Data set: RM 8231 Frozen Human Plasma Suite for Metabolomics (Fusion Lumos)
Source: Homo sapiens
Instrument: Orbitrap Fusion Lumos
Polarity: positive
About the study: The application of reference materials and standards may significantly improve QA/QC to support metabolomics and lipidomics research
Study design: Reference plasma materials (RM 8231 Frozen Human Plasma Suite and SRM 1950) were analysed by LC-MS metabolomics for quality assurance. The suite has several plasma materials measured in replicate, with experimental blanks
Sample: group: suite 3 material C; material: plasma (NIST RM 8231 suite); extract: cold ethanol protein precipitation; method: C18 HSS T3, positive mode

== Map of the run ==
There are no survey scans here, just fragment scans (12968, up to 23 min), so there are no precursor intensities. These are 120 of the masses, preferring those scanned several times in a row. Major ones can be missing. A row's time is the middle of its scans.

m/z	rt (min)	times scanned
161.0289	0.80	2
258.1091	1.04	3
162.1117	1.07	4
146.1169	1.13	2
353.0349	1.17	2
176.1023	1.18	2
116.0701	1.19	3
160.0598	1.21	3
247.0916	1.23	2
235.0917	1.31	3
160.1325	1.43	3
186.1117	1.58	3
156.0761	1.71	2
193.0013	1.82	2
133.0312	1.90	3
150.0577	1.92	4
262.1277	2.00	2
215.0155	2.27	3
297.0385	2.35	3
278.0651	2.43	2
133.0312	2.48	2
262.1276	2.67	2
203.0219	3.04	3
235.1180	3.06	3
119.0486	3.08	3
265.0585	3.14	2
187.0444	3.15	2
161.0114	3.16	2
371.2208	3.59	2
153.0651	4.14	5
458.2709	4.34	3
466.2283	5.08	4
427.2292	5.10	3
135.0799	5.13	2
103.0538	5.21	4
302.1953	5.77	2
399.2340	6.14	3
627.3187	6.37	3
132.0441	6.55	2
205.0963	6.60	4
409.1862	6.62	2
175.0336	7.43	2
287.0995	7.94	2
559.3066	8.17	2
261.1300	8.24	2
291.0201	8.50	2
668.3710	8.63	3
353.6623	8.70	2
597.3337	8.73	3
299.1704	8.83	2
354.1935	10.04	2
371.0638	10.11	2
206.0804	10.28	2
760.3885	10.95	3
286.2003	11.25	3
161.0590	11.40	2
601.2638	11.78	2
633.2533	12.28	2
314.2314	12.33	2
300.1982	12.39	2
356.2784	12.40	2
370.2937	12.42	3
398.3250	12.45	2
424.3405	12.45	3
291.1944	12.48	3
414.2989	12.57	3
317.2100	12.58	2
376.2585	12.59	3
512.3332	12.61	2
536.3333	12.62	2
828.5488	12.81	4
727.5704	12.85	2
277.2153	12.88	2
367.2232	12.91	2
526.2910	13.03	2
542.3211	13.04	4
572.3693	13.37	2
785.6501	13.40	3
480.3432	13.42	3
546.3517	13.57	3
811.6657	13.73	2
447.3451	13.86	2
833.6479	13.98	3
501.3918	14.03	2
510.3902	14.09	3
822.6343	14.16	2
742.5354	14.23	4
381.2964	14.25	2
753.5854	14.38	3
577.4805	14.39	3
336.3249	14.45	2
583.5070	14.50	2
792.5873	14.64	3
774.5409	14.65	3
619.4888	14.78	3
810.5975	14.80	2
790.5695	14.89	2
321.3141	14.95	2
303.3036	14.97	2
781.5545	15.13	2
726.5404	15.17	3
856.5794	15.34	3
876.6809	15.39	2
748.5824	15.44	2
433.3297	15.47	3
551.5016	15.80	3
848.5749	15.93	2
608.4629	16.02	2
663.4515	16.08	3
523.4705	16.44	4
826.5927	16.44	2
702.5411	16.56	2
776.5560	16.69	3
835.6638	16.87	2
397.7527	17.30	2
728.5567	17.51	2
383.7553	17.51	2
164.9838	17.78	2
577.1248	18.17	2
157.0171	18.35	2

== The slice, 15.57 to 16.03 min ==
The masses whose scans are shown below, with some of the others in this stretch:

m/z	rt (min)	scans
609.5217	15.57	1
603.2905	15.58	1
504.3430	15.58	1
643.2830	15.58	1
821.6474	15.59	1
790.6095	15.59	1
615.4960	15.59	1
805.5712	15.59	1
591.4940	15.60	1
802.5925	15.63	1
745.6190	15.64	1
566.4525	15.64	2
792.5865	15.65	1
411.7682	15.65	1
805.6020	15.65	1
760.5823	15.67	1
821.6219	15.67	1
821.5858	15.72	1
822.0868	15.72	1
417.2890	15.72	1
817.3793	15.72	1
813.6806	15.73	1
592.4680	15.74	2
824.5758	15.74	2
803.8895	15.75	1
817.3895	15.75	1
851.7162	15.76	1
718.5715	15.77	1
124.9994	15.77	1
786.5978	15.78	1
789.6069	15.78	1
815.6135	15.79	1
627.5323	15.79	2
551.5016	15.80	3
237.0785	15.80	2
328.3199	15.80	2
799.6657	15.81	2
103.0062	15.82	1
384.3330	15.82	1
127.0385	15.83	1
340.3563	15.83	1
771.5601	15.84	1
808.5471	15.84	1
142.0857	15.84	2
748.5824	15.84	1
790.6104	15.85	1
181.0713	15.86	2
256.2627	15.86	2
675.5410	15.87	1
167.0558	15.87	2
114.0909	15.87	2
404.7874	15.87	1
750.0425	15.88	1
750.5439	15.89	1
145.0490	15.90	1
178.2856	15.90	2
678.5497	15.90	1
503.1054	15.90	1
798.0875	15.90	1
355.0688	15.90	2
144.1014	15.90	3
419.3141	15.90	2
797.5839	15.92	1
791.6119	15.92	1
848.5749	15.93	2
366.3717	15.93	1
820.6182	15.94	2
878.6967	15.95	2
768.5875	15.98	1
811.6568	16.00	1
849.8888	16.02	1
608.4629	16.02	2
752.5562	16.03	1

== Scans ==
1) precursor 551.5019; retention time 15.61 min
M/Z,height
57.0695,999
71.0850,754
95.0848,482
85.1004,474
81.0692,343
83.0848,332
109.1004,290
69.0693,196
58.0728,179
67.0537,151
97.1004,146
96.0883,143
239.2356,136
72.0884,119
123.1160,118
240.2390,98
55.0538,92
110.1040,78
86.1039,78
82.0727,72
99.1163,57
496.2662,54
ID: Best ion formula, uncertain: C35H67O4+.
Peak assignments: m/z 239.2356 C16H31O+; m/z 123.1160 C9H15+; m/z 109.1004 C8H13+; m/z 99.1163 C7H15+; m/z 97.1004 C7H13+; m/z 95.0848 C7H11+; m/z 85.1004 C6H13+; m/z 83.0848 C6H11+; m/z 81.0692 C6H9+; m/z 71.0850 C5H11+; m/z 69.0693 C5H9+; m/z 67.0537 C5H7+; m/z 57.0695 C4H9+; m/z 55.0538 C4H7+

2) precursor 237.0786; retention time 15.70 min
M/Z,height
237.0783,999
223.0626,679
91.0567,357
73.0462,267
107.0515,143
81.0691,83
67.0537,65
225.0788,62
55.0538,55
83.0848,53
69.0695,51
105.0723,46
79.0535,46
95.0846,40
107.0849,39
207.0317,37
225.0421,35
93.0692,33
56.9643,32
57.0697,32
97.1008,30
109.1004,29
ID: Reads as siloxane background ion. (p = 0.95)

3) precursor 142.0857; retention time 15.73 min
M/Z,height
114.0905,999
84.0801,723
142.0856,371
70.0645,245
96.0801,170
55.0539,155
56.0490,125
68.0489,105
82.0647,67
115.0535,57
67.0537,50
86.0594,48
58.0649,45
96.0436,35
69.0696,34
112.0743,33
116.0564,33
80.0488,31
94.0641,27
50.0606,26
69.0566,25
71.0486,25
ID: Composition C7H12NO2+; not identified further. (p = 1.00).
Peak assignments: m/z 142.0856 C7H12NO2+ (precursor); m/z 114.0905 C6H12NO+ loss of CO; m/z 96.0801 C6H10N+ loss of CH2O2; m/z 86.0594 C4H8NO+ loss of C3H4O; m/z 84.0801 C5H10N+ loss of C2H2O2; m/z 82.0647 C5H8N+ loss of C2H4O2; m/z 70.0645 C4H8N+ loss of C3H4O2; m/z 68.0489 C4H6N+ loss of C3H6O2; m/z 67.0537 C5H7+ loss of C2H5NO2; m/z 58.0649 C3H8N+ loss of C4H4O2; m/z 56.0490 C3H6N+ loss of C4H6O2; m/z 55.0539 C4H7+ loss of C3H5NO2

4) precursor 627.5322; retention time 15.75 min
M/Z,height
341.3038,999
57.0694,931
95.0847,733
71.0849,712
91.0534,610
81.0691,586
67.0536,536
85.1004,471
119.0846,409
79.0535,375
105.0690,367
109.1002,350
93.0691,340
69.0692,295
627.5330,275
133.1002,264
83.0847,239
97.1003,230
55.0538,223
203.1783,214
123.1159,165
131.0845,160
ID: Best ion formula, uncertain: C41H71O4+. (p = 0.51).
Peak assignments: m/z 627.5330 C41H71O4+ (precursor); m/z 203.1783 C15H23+; m/z 133.1002 C10H13+; m/z 131.0845 C10H11+; m/z 123.1159 C9H15+; m/z 119.0846 C9H11+; m/z 109.1002 C8H13+; m/z 105.0690 C8H9+; m/z 97.1003 C7H13+; m/z 95.0847 C7H11+; m/z 93.0691 C7H9+; m/z 91.0534 C7H7+; m/z 85.1004 C6H13+; m/z 83.0847 C6H11+; m/z 81.0691 C6H9+; m/z 79.0535 C6H7+; m/z 71.0849 C5H11+; m/z 69.0692 C5H9+; m/z 67.0536 C5H7+; m/z 57.0694 C4H9+; m/z 55.0538 C4H7+

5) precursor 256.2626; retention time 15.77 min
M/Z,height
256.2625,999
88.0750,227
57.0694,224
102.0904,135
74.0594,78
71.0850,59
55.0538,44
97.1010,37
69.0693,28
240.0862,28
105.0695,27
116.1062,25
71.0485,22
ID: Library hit: Palmitamide; C16H33NO; [M+H]+; C(CCCCCCCCCCCCC)CC(N)=O. Shorthand FA 16:0 amide. Chain, branch and double-bond positions are not determined. Class: Lipids and lipid-like molecules / Fatty Acyls.
Peak assignments: m/z 256.2625 C16H34NO+ (precursor); m/z 116.1062 C6H14NO+; m/z 102.0904 C5H12NO+; m/z 97.1010 C7H13+; m/z 88.0750 C4H10NO+; m/z 74.0594 C3H8NO+; m/z 71.0850 C5H11+; m/z 71.0485 C4H7O+; m/z 69.0693 C5H9+; m/z 57.0694 C4H9+; m/z 55.0538 C4H7+

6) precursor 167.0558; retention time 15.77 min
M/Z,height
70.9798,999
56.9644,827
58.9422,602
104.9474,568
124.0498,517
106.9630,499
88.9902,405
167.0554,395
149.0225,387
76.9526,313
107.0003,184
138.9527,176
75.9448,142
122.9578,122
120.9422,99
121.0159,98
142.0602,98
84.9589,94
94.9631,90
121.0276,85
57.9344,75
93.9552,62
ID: Ion C6H7N4O2+, likely [M+H]+ of C6H6N4O2; structure open. Some main peaks are unassigned, so the spectrum may be mixed.

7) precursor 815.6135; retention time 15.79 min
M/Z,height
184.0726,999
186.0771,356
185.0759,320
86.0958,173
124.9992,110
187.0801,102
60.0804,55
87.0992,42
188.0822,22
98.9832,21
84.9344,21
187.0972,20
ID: Fragments with one fitting formula: 86.0958 C5H12N+, 60.0804 C3H10N+.

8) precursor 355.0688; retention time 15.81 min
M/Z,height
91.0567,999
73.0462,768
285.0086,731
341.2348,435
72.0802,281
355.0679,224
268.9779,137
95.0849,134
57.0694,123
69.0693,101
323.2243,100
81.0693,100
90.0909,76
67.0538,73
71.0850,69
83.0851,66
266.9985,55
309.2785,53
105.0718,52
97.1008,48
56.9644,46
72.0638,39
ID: Reads as metal adduct ion. (p = 0.97)

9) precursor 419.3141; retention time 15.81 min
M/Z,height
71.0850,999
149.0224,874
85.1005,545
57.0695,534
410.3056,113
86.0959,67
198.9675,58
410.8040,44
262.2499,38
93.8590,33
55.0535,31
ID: Formula only (level 4): C26H42O4, [M+H]+.
Peak assignments: m/z 149.0224 C8H5O3+; m/z 85.1005 C6H13+; m/z 71.0850 C5H11+; m/z 57.0695 C4H9+

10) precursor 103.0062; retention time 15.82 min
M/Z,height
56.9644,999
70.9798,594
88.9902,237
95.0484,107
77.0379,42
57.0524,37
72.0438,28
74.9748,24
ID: Reads as inorganic or metal-containing ion. (p = 0.80)

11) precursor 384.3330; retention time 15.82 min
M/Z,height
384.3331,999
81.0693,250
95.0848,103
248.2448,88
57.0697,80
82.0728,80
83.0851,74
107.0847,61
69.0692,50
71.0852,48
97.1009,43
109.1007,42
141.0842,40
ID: Tentatively 3,5-cholestadien-7-one, CC(C)CCCC(C)C1CCC2C3C(=O)C=C4C=CCCC4(C)C3CCC12C or a related isomer (C27H42O, [M+H]+). (p = 0.51) Class: Steroids and steroid derivatives. The selected precursor is its M+1 isotope peak.

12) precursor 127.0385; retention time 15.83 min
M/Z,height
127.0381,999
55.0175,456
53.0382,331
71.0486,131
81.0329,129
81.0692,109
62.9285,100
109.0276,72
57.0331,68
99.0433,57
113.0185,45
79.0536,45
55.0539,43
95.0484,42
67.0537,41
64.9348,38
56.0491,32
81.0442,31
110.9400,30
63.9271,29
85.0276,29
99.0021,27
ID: Composition C6H7O3+; not identified further. (p = 0.99).
Peak assignments: m/z 127.0381 C6H7O3+ (precursor); m/z 109.0276 C6H5O2+ loss of H2O; m/z 99.0433 C5H7O2+ loss of CO; m/z 85.0276 C4H5O2+ loss of C2H2O; m/z 81.0329 C5H5O+ loss of CH2O2; m/z 71.0486 C4H7O+ loss of C2O2; m/z 57.0331 C3H5O+ loss of C3H2O2; m/z 55.0539 C4H7+ loss of C2O3; m/z 55.0175 C3H3O+ loss of C3H4O2; m/z 53.0382 C4H5+ loss of C2H2O3

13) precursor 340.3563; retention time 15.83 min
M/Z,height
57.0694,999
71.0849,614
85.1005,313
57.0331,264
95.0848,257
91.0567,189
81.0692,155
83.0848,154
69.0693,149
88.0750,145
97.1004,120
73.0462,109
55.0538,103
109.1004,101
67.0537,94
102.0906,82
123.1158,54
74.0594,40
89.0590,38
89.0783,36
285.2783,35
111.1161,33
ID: Ion C22H46NO+, likely [M+H]+ of C22H45NO; structure open. (p = 0.80).
Ranked candidates for C22H45NO [M+H]+: Docosanamide, CCCCCCCCCCCCCCCCCCCCCC(N)=O (0.34); other (0.66)
Peak assignments: m/z 123.1158 C9H15+; m/z 109.1004 C8H13+; m/z 102.0906 C5H12NO+; m/z 97.1004 C7H13+; m/z 95.0848 C7H11+; m/z 88.0750 C4H10NO+; m/z 85.1005 C6H13+; m/z 83.0848 C6H11+; m/z 81.0692 C6H9+; m/z 74.0594 C3H8NO+; m/z 71.0849 C5H11+; m/z 69.0693 C5H9+; m/z 67.0537 C5H7+; m/z 57.0694 C4H9+; m/z 57.0331 C3H5O+; m/z 55.0538 C4H7+

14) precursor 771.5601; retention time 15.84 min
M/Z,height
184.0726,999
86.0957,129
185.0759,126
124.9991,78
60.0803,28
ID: Probably PC 34:4, C42H76NO8P, as [M+NH4]+. (p = 0.78).
Peak assignments: m/z 184.0726 C5H15NO4P+; m/z 124.9991 C2H6O4P+; m/z 86.0957 C5H12N+

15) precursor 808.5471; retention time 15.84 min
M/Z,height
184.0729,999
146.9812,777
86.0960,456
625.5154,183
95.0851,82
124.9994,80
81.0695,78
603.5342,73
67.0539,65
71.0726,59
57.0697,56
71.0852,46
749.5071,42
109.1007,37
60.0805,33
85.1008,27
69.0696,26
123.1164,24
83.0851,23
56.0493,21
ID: Fragments with one fitting formula: 95.0851 C7H11+, 86.0960 C5H12N+, 81.0695 C6H9+, 67.0539 C5H7+, 57.0697 C4H9+.

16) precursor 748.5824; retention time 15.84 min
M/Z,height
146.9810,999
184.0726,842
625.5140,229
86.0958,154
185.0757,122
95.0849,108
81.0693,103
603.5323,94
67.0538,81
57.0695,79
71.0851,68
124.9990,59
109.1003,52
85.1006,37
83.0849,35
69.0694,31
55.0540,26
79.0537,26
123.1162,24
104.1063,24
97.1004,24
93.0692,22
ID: Composition C41H83NO8P+; not identified further. (p = 0.97). Class: Glycerophospholipids.
Peak assignments: m/z 625.5140 C34H74O7P+; m/z 603.5323 C39H71O4+; m/z 184.0726 C5H15NO4P+; m/z 124.9990 C2H6O4P+; m/z 109.1003 C8H13+; m/z 95.0849 C7H11+; m/z 86.0958 C5H12N+; m/z 81.0693 C6H9+; m/z 71.0851 C5H11+; m/z 67.0538 C5H7+; m/z 57.0695 C4H9+

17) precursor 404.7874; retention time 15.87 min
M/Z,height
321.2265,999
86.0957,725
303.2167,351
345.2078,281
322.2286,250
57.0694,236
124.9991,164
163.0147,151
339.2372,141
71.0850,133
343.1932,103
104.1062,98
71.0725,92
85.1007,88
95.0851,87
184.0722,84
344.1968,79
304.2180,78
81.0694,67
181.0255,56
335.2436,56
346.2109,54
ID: Fragments with one fitting formula: 104.1062 C5H14NO+, 95.0851 C7H11+, 86.0957 C5H12N+, 85.1007 C6H13+, 81.0694 C6H9+, 71.0850 C5H11+, 57.0694 C4H9+.

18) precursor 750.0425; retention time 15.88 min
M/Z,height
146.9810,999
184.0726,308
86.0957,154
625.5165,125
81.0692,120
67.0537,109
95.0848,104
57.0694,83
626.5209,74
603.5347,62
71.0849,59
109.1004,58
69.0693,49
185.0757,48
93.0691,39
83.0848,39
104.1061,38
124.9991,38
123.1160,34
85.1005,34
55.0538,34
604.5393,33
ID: Fragments with one fitting formula: 109.1004 C8H13+, 95.0848 C7H11+, 86.0957 C5H12N+, 81.0692 C6H9+, 71.0849 C5H11+, 67.0537 C5H7+, 57.0694 C4H9+.

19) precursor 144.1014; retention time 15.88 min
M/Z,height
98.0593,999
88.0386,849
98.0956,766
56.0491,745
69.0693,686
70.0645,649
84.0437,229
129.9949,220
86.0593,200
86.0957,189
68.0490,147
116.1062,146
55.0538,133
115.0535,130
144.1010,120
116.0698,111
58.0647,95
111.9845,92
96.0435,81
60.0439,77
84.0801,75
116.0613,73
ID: Composition C7H14NO2+; not identified further. (p = 0.99).
Peak assignments: m/z 144.1010 C7H14NO2+ (precursor); m/z 116.1062 C6H14NO+ loss of CO; m/z 116.0698 C5H10NO2+ loss of C2H4; m/z 98.0956 C6H12N+ loss of CH2O2; m/z 98.0593 C5H8NO+ loss of C2H6O; m/z 96.0435 C5H6NO+; m/z 88.0386 C3H6NO2+ loss of C4H8; m/z 86.0957 C5H12N+ loss of C2H2O2; m/z 86.0593 C4H8NO+ loss of C3H6O; m/z 84.0801 C5H10N+ loss of C2H4O2; m/z 84.0437 C4H6NO+ loss of C3H8O; m/z 70.0645 C4H8N+ loss of C3H6O2; m/z 69.0693 C5H9+ loss of C2H5NO2; m/z 68.0490 C4H6N+ loss of C3H8O2; m/z 60.0439 C2H6NO+ loss of C5H8O; m/z 58.0647 C3H8N+ loss of C4H6O2; m/z 56.0491 C3H6N+ loss of C4H8O2; m/z 55.0538 C4H7+ loss of C3H7NO2

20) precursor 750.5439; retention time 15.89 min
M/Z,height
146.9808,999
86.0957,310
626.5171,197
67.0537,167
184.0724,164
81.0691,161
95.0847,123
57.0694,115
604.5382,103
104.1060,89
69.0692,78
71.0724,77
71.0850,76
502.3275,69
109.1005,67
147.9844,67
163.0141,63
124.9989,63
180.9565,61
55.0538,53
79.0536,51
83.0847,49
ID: Fragments with one fitting formula: 109.1005 C8H13+, 104.1060 C5H14NO+, 95.0847 C7H11+, 86.0957 C5H12N+, 81.0691 C6H9+, 79.0536 C6H7+, 71.0850 C5H11+, 69.0692 C5H9+, 67.0537 C5H7+, 57.0694 C4H9+, 55.0538 C4H7+.

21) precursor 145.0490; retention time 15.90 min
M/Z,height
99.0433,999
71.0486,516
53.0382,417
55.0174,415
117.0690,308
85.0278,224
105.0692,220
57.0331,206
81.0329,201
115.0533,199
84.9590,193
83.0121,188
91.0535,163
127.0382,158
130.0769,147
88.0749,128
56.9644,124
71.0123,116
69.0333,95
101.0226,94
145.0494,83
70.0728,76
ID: Composition C6H9O4+; not identified further. (p = 1.00).
Peak assignments: m/z 145.0494 C6H9O4+ (precursor); m/z 127.0382 C6H7O3+ loss of H2O; m/z 101.0226 C4H5O3+ loss of C2H4O; m/z 99.0433 C5H7O2+ loss of CH2O2; m/z 85.0278 C4H5O2+ loss of C2H4O2; m/z 83.0121 C4H3O2+ loss of C2H6O2; m/z 81.0329 C5H5O+ loss of CH2O2 + H2O; m/z 71.0486 C4H7O+ loss of C2H2O3; m/z 71.0123 C3H3O2+ loss of C3H6O2; m/z 69.0333 C4H5O+ loss of C2H4O3; m/z 57.0331 C3H5O+ loss of C3H4O3; m/z 55.0174 C3H3O+ loss of C3H6O3; m/z 53.0382 C4H5+ loss of C2H4O4

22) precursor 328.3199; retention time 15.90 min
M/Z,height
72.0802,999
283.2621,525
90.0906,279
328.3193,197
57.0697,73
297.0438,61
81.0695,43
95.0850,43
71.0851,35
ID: Ion C20H42NO2+, likely [M+H]+ of C20H41NO2; structure open. (p = 0.96). Class: Fatty Acyls.
Ranked candidates for C20H41NO2 [M+H]+: 2-(dimethylamino)ethyl hexadecanoate, CCCCCCCCCCCCCCCC(=O)OCCN(C)C (0.16); 1-(dimethylamino)ethyl hexadecanoate, CCCCCCCCCCCCCCCC(=O)OC(C)N(C)C (0.09); other (0.75)
Peak assignments: m/z 328.3193 C20H42NO2+ (precursor); m/z 283.2621 C18H35O2+ loss of C2H7N; m/z 95.0850 C7H11+; m/z 90.0906 C4H12NO+; m/z 81.0695 C6H9+; m/z 72.0802 C4H10N+; m/z 57.0697 C4H9+

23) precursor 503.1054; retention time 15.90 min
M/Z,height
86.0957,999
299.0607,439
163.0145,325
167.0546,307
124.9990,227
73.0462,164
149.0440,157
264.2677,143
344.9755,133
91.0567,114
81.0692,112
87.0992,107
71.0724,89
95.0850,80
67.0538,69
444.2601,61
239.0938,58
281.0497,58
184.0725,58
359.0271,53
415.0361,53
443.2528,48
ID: Reads as metal adduct ion. (p = 0.77)

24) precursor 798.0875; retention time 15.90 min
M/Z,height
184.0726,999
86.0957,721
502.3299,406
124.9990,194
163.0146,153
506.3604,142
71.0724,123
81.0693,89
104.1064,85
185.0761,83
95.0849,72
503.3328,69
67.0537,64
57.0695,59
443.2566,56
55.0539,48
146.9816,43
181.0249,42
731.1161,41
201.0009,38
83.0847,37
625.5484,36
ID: Fragments with one fitting formula: 104.1064 C5H14NO+, 95.0849 C7H11+, 86.0957 C5H12N+, 81.0693 C6H9+, 67.0537 C5H7+, 57.0695 C4H9+.

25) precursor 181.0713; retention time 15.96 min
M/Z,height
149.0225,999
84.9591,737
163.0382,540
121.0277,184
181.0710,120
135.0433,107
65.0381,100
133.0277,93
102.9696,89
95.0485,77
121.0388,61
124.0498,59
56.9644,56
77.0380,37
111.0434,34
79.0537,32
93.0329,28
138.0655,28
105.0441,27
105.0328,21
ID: Best ion formula, uncertain: C7H9N4O2+. This scan alone may not settle the call.

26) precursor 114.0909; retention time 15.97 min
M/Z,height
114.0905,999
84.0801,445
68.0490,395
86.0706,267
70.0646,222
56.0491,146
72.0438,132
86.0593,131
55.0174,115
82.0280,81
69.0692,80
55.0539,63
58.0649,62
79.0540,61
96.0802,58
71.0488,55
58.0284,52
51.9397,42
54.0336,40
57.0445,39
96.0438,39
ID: Ion C6H12NO+, likely [M+H]+ of C6H11NO; structure open. (p = 0.71).
Ranked candidates for C6H11NO [M+H]+: Caprolactam, OC1=NCCCCC1 (0.16); 2-imino-4-methylpentanal, CC(C)CC(=N)C=O (0.05); 2-iminohexanal, CCCCC(=N)C=O (0.05); other (0.74)
Peak assignments: m/z 114.0905 C6H12NO+ (precursor); m/z 96.0802 C6H10N+ loss of H2O; m/z 86.0593 C4H8NO+ loss of C2H4; m/z 84.0801 C5H10N+ loss of CH2O; m/z 79.0540 C6H7+ loss of H2O + NH3; m/z 72.0438 C3H6NO+ loss of C3H6; m/z 71.0488 C4H7O+ loss of C2H5N; m/z 70.0646 C4H8N+ loss of C2H4O; m/z 69.0692 C5H9+ loss of CH3NO; m/z 68.0490 C4H6N+ loss of C2H6O; m/z 58.0649 C3H8N+ loss of C3H4O; m/z 58.0284 C2H4NO+ loss of C4H8; m/z 56.0491 C3H6N+ loss of C3H6O; m/z 55.0539 C4H7+ loss of C2H5NO; m/z 55.0174 C3H3O+ loss of C3H9N; m/z 54.0336 C3H4N+ loss of C3H8O

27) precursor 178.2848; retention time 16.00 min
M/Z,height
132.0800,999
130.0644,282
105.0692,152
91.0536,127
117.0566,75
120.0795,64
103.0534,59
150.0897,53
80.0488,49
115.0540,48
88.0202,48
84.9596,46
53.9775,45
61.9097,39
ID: Not annotated.

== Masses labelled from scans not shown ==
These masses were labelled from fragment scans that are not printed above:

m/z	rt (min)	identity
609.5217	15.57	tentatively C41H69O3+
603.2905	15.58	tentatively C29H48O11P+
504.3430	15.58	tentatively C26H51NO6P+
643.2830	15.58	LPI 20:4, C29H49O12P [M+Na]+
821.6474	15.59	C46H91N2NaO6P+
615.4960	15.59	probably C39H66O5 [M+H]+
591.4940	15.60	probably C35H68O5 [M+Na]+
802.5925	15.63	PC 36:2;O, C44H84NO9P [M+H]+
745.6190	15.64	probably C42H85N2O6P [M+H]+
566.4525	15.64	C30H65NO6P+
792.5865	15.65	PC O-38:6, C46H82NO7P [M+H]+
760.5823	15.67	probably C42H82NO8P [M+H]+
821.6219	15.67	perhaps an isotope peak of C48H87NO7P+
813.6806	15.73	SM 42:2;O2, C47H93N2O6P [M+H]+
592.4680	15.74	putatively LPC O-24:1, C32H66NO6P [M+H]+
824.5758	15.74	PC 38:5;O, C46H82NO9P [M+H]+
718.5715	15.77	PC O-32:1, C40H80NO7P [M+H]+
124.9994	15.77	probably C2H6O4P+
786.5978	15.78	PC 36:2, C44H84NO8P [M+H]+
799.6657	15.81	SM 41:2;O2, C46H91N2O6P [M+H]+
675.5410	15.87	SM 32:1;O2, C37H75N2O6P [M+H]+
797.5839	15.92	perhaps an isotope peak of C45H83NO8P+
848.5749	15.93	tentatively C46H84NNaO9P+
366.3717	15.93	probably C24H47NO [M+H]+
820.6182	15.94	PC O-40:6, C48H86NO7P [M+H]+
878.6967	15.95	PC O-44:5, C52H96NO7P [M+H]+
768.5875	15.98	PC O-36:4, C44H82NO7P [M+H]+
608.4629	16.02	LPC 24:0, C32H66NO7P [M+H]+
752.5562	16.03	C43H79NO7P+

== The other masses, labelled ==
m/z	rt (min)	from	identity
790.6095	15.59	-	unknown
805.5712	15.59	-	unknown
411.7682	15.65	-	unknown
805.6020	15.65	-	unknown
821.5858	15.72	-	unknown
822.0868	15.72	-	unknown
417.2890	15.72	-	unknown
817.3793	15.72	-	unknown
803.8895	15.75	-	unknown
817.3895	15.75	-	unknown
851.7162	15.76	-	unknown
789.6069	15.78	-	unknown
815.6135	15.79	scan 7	unknown
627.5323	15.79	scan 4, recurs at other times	tentatively C41H71O4+ (perhaps background, or a peak's tail)
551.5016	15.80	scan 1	tentatively C35H67O4+
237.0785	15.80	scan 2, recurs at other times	probably a siloxane background ion (perhaps background, or a peak's tail)
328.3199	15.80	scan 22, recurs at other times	probably C20H41NO2 [M+H]+ (perhaps background, or a peak's tail)
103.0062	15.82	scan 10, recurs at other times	probably an inorganic or metal-containing ion (perhaps background, or a peak's tail)
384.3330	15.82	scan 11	perhaps an isotope peak of C27H43O+
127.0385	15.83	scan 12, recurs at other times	C6H7O3+ (perhaps background, or a peak's tail)
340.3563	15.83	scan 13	probably C22H45NO [M+H]+
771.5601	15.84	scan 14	likely PC 34:4, C42H76NO8P [M+NH4]+
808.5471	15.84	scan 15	unknown
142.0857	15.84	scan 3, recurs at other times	C7H12NO2+ (perhaps background, or a peak's tail)
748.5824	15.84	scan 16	C41H83NO8P+
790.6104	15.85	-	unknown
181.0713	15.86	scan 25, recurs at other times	tentatively C7H9N4O2+ (perhaps background, or a peak's tail)
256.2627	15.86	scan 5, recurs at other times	putatively Palmitamide or an isomer, C16H33NO [M+H]+, usually a lab contaminant (perhaps background, or a peak's tail)
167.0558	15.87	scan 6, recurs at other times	probably C6H6N4O2 [M+H]+ (the spectrum may be mixed) (perhaps background, or a peak's tail)
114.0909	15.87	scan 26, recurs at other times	probably C6H11NO [M+H]+ (perhaps background, or a peak's tail)
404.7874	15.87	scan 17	unknown
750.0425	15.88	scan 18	unknown
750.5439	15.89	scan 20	unknown
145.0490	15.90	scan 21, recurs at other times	C6H9O4+ (perhaps background, or a peak's tail)
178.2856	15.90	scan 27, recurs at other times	unknown (perhaps background, or a peak's tail)
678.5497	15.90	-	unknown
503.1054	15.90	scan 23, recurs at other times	probably a metal adduct ion (perhaps background, or a peak's tail)
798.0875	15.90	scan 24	unknown
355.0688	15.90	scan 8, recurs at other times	probably a metal adduct ion (perhaps background, or a peak's tail)
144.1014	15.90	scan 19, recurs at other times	C7H14NO2+ (perhaps background, or a peak's tail)
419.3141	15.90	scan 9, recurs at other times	probably C26H42O4 [M+H]+ (perhaps background, or a peak's tail)
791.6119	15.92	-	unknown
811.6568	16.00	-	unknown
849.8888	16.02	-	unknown